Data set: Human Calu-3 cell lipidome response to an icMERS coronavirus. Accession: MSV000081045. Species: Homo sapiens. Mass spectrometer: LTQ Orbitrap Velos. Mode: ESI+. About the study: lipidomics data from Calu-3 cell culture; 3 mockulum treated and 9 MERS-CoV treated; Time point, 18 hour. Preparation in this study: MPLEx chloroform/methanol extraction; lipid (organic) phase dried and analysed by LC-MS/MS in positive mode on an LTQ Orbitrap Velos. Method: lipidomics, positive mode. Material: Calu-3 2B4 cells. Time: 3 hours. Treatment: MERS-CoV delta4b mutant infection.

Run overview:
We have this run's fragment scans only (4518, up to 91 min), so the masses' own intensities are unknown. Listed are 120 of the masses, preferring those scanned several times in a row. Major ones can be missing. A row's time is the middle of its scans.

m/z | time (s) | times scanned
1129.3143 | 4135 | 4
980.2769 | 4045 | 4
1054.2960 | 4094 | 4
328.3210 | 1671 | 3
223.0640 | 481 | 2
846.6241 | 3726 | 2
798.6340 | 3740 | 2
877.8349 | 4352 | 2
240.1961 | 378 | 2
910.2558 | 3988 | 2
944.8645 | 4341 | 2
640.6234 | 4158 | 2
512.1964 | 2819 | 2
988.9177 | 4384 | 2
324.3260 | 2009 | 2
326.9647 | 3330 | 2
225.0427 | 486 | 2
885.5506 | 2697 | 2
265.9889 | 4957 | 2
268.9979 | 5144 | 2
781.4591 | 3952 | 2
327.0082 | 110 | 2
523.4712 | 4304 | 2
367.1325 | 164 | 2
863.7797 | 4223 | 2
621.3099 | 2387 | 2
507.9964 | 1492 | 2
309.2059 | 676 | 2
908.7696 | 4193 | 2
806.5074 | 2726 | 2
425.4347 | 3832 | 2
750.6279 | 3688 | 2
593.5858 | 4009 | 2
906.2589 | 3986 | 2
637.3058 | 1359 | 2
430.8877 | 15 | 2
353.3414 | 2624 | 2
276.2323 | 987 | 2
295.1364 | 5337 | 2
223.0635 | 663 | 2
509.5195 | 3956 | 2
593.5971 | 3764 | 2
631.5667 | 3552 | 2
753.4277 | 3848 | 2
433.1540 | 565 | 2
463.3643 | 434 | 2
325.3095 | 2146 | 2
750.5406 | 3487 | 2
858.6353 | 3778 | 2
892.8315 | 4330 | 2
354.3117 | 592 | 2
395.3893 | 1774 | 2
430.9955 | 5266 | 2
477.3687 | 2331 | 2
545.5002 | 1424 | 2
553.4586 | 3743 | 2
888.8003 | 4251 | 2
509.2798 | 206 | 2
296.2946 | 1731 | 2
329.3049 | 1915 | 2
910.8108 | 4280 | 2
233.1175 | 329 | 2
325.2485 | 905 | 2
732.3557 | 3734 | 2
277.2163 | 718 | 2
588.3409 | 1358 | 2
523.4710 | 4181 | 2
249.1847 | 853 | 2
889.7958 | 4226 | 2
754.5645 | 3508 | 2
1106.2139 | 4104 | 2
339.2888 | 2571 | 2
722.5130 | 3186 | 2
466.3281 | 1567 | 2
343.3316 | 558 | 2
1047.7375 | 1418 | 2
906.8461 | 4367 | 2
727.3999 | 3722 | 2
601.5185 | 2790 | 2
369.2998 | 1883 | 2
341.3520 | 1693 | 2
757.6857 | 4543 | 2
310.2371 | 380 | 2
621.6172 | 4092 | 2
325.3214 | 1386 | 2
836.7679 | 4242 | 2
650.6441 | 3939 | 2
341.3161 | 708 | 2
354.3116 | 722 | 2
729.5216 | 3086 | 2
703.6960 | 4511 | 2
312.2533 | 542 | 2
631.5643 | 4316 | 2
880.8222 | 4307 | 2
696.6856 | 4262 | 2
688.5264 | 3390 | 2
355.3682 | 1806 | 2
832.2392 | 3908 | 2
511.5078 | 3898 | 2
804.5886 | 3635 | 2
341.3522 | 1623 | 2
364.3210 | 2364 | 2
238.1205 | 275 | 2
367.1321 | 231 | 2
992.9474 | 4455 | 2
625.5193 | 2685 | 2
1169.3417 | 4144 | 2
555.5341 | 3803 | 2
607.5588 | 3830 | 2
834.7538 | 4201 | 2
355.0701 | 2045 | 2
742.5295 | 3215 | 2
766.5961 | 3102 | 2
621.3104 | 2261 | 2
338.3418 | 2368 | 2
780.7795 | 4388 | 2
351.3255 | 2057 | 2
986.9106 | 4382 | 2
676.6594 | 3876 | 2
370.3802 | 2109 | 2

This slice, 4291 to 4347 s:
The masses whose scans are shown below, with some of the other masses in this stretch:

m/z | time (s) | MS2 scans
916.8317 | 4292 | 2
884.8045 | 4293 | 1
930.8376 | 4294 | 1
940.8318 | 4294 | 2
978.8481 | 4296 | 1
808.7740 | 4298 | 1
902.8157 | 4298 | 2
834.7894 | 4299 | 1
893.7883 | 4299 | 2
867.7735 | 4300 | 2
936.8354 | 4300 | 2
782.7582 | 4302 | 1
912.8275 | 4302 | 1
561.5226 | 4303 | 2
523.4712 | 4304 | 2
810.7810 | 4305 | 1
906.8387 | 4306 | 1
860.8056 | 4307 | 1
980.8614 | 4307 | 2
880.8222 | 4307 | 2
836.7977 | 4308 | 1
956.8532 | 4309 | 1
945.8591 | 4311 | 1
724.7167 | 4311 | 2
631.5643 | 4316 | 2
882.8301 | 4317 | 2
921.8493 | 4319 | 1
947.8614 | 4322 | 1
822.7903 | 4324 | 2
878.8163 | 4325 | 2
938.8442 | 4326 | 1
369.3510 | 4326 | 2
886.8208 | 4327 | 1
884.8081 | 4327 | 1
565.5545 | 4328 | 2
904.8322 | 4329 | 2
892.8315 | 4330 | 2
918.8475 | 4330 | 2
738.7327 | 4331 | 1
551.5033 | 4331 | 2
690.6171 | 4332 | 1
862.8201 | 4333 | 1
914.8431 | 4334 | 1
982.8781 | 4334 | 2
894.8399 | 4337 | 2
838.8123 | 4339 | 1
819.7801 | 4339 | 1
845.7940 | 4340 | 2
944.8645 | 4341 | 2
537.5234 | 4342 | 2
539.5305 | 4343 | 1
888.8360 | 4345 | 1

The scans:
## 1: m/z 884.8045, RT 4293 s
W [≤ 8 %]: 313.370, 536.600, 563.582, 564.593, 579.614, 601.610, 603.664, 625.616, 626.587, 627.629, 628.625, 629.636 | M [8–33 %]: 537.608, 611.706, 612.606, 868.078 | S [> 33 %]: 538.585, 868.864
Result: Ion formula probably C57H106NO5+. This ion alone may not settle the call. Some main peaks are unassigned, so the spectrum may be mixed.

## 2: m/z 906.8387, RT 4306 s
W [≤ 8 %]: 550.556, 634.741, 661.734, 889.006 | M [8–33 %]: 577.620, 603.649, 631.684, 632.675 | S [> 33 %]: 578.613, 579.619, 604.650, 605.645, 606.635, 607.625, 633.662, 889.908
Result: Ion formula probably C57H110NO6+. What was isolated is the M+2 isotope of that ion.

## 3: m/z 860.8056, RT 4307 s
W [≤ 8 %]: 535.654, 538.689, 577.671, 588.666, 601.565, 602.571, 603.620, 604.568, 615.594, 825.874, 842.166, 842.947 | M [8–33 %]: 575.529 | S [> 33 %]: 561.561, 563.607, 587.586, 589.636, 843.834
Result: Ion formula probably C55H106NO5+. This scan alone may not settle the call.

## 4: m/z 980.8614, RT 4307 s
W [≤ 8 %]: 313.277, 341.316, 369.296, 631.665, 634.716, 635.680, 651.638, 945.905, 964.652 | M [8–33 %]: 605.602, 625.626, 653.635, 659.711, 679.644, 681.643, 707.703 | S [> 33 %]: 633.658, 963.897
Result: Ion formula probably C63H114NO6+. This scan alone may not settle the call.

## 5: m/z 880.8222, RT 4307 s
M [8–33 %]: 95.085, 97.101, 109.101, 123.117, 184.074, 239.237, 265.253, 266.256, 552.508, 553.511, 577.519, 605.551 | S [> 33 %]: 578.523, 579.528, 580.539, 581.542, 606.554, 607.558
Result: Low-mass fragments fit 123.117 C9H15+, 109.101 C8H13+, 97.101 C7H13+, 95.085 C7H11+. No formula scored well. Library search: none.

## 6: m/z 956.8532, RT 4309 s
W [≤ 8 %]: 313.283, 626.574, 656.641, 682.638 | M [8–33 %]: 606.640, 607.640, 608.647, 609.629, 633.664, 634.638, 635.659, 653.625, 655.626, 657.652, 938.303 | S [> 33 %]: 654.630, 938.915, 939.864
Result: Ion formula probably C61H112NO6+. What was isolated is the M+2 isotope of that ion.

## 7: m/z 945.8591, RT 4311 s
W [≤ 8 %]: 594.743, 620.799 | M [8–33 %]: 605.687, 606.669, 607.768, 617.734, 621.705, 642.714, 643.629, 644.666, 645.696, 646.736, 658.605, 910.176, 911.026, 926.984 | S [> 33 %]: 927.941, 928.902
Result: Ion formula probably C59H113N2O6+. This ion alone may not settle the call.

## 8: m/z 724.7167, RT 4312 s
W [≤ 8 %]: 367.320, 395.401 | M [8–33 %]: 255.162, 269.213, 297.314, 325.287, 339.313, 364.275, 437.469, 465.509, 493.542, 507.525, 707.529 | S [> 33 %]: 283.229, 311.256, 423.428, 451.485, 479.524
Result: Ion formula probably C46H94NO4+. This scan alone may not settle the call.

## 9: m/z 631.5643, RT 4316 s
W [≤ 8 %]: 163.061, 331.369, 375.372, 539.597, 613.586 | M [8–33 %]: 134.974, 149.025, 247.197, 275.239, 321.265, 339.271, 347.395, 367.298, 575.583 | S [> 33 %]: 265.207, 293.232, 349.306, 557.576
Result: Composition C41H75O4+; not identified further. This scan alone may not settle the call.

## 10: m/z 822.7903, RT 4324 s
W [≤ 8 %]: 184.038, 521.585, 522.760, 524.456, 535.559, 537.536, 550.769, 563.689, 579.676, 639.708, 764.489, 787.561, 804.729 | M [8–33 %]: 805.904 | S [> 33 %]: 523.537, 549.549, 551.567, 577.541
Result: Ion formula probably C52H104NO5+.

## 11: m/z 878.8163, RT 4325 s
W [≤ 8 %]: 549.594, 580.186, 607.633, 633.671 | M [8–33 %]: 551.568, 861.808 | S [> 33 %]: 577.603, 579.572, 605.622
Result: Ion formula probably C55H108NO6+.

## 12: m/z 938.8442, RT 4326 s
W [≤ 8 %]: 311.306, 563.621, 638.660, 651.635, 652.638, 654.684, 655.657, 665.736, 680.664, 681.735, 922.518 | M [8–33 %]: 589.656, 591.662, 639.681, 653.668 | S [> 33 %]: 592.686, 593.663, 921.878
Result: Ion formula probably C61H110NO5+. What was isolated is the M+2 isotope of that ion.

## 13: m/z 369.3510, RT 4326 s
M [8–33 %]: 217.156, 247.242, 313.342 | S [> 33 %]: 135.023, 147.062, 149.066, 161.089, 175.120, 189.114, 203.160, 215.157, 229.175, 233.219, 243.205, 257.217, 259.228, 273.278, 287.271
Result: Composition C27H45+; not identified further. This scan alone may not settle the call. Some main peaks are unassigned, so the spectrum may be mixed.

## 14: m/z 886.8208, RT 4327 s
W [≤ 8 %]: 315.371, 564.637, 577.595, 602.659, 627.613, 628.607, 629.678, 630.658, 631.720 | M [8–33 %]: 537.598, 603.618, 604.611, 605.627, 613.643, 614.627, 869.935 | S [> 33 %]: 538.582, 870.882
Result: Ion formula probably C57H108NO5+. This scan alone may not settle the call.

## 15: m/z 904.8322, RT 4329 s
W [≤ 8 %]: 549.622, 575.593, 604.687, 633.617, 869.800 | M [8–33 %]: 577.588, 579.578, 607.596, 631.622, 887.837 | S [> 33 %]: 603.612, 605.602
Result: Composition C57H110NO6+; not identified further. This scan alone may not settle the call.

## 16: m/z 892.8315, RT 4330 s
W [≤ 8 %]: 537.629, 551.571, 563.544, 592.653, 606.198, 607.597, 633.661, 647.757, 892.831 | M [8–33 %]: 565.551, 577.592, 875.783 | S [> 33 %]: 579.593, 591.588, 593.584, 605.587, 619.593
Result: Composition C56H110NO6+; not identified further. This scan alone may not settle the call.

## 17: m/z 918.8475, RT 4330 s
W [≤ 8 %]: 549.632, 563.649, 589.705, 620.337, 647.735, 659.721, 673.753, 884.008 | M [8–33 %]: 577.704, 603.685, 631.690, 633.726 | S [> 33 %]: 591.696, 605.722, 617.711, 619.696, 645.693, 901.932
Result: Ion formula probably C58H112NO6+.

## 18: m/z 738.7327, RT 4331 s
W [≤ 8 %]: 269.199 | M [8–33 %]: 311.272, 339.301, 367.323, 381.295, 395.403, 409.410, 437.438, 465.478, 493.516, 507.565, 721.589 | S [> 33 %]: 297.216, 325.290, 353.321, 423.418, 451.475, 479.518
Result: Ion formula probably C47H96NO4+.

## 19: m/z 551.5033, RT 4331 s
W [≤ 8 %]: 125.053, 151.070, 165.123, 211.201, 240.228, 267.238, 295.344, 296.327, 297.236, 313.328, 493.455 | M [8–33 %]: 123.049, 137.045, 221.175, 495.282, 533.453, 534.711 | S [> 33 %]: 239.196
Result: Ion formula probably C35H67O4+. This scan alone may not settle the call.

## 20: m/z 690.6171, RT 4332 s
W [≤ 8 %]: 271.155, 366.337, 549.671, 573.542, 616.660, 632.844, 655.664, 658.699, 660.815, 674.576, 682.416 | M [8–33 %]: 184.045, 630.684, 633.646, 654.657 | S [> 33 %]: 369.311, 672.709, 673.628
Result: Ion formula probably C47H80NO2+. This scan alone may not settle the call.

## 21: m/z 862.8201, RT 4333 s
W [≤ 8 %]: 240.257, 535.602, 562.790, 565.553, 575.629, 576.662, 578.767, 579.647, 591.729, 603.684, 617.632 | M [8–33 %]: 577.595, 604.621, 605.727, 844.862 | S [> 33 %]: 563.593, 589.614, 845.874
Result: Ion formula probably C55H108NO5+. This scan alone may not settle the call.

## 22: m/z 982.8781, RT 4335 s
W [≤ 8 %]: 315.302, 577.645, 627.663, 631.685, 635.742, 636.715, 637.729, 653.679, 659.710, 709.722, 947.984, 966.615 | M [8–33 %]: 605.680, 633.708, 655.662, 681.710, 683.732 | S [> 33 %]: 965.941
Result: Ion formula probably C63H116NO6+. Some main peaks are unassigned, so the spectrum may be mixed.

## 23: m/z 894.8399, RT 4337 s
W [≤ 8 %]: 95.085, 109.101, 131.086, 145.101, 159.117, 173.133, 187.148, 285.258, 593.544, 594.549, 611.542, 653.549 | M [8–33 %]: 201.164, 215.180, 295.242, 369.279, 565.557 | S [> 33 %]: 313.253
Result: Ion formula probably C56H110NO6+.

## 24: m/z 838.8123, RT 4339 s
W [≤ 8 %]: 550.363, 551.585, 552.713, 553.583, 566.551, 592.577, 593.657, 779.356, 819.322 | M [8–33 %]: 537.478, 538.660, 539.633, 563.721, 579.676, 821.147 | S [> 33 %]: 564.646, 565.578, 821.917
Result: Ion formula probably C53H106NO5+. What was isolated is the M+2 isotope of that ion.

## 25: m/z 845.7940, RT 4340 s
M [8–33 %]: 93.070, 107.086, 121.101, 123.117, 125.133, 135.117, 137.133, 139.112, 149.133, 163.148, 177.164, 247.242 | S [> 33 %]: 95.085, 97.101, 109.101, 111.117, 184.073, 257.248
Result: Low-mass fragments fit 121.101 C9H13+, 111.117 C8H15+, 109.101 C8H13+, 97.101 C7H13+, 95.085 C7H11+. No formula scored well. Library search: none.

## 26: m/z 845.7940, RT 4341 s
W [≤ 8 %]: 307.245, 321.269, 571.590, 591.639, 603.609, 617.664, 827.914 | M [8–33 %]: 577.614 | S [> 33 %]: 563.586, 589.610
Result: Ion formula probably C55H105O5+. This scan alone may not settle the call.

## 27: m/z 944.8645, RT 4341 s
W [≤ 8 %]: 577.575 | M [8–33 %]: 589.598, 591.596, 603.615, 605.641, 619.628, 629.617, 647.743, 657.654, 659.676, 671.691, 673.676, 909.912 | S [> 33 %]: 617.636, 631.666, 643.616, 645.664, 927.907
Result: Ion formula probably C60H114NO6+.

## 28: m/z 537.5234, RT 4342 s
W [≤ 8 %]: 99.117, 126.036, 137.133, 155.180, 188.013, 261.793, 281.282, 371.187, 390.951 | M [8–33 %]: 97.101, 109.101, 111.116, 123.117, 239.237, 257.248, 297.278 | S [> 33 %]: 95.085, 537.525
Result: Low-mass fragments fit 123.117 C9H15+, 111.116 C8H15+, 109.101 C8H13+, 97.101 C7H13+, 95.085 C7H11+. Tentative formulas, best first: C35H69O3+, score 0.77. Top candidate: [M+H]+ of C35H68O3. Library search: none.

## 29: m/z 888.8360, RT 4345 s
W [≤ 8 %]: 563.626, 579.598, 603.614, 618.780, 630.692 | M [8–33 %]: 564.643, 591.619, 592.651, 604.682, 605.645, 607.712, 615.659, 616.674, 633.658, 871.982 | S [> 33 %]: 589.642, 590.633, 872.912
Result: Ion formula probably C57H110NO5+. This scan alone may not settle the call.

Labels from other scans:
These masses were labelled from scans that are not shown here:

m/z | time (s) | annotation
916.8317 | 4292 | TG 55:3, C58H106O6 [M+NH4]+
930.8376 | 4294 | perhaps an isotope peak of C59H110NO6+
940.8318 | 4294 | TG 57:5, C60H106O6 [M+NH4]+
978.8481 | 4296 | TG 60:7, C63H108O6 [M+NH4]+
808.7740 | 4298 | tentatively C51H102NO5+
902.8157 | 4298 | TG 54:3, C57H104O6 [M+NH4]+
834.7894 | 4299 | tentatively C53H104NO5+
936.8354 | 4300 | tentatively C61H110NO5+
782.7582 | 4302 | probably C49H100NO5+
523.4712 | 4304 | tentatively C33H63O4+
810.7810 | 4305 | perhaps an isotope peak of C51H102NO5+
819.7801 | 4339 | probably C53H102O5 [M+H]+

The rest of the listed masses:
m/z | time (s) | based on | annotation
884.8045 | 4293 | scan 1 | tentatively C57H106NO5+ (the spectrum may be mixed)
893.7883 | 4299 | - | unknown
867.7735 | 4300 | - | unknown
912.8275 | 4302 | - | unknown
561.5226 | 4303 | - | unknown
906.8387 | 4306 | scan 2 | perhaps an isotope peak of C57H110NO6+
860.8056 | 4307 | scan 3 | tentatively C55H106NO5+
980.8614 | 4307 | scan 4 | tentatively C63H114NO6+
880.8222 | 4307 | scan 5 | unknown
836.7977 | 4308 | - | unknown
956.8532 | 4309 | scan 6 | perhaps an isotope peak of C61H112NO6+
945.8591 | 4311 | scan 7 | tentatively C59H113N2O6+
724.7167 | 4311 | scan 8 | tentatively C46H94NO4+
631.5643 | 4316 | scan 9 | probably C41H75O4+
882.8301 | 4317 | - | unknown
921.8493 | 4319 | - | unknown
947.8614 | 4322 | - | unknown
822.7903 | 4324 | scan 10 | tentatively C52H104NO5+
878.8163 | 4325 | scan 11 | tentatively C55H108NO6+
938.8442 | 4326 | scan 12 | perhaps an isotope peak of C61H110NO5+
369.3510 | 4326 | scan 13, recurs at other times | probably C27H45+ (the spectrum may be mixed) (perhaps background, or a peak's tail)
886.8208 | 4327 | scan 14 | tentatively C57H108NO5+
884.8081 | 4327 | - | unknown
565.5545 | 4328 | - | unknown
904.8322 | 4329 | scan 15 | probably C57H110NO6+
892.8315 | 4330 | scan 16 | probably C56H110NO6+
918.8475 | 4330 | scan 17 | tentatively C58H112NO6+
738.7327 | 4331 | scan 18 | tentatively C47H96NO4+
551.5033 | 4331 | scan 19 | tentatively C35H67O4+
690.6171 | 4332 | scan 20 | tentatively C47H80NO2+
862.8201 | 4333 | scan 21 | tentatively C55H108NO5+
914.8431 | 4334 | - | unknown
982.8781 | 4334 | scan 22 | tentatively C63H116NO6+ (the spectrum may be mixed)
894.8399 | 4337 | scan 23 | perhaps an isotope peak of C56H110NO6+
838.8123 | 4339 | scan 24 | perhaps an isotope peak of C53H106NO5+
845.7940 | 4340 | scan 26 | tentatively C55H105O5+
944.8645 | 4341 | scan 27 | tentatively C60H114NO6+
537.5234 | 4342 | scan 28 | unknown
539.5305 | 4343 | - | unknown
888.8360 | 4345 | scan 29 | tentatively C57H110NO5+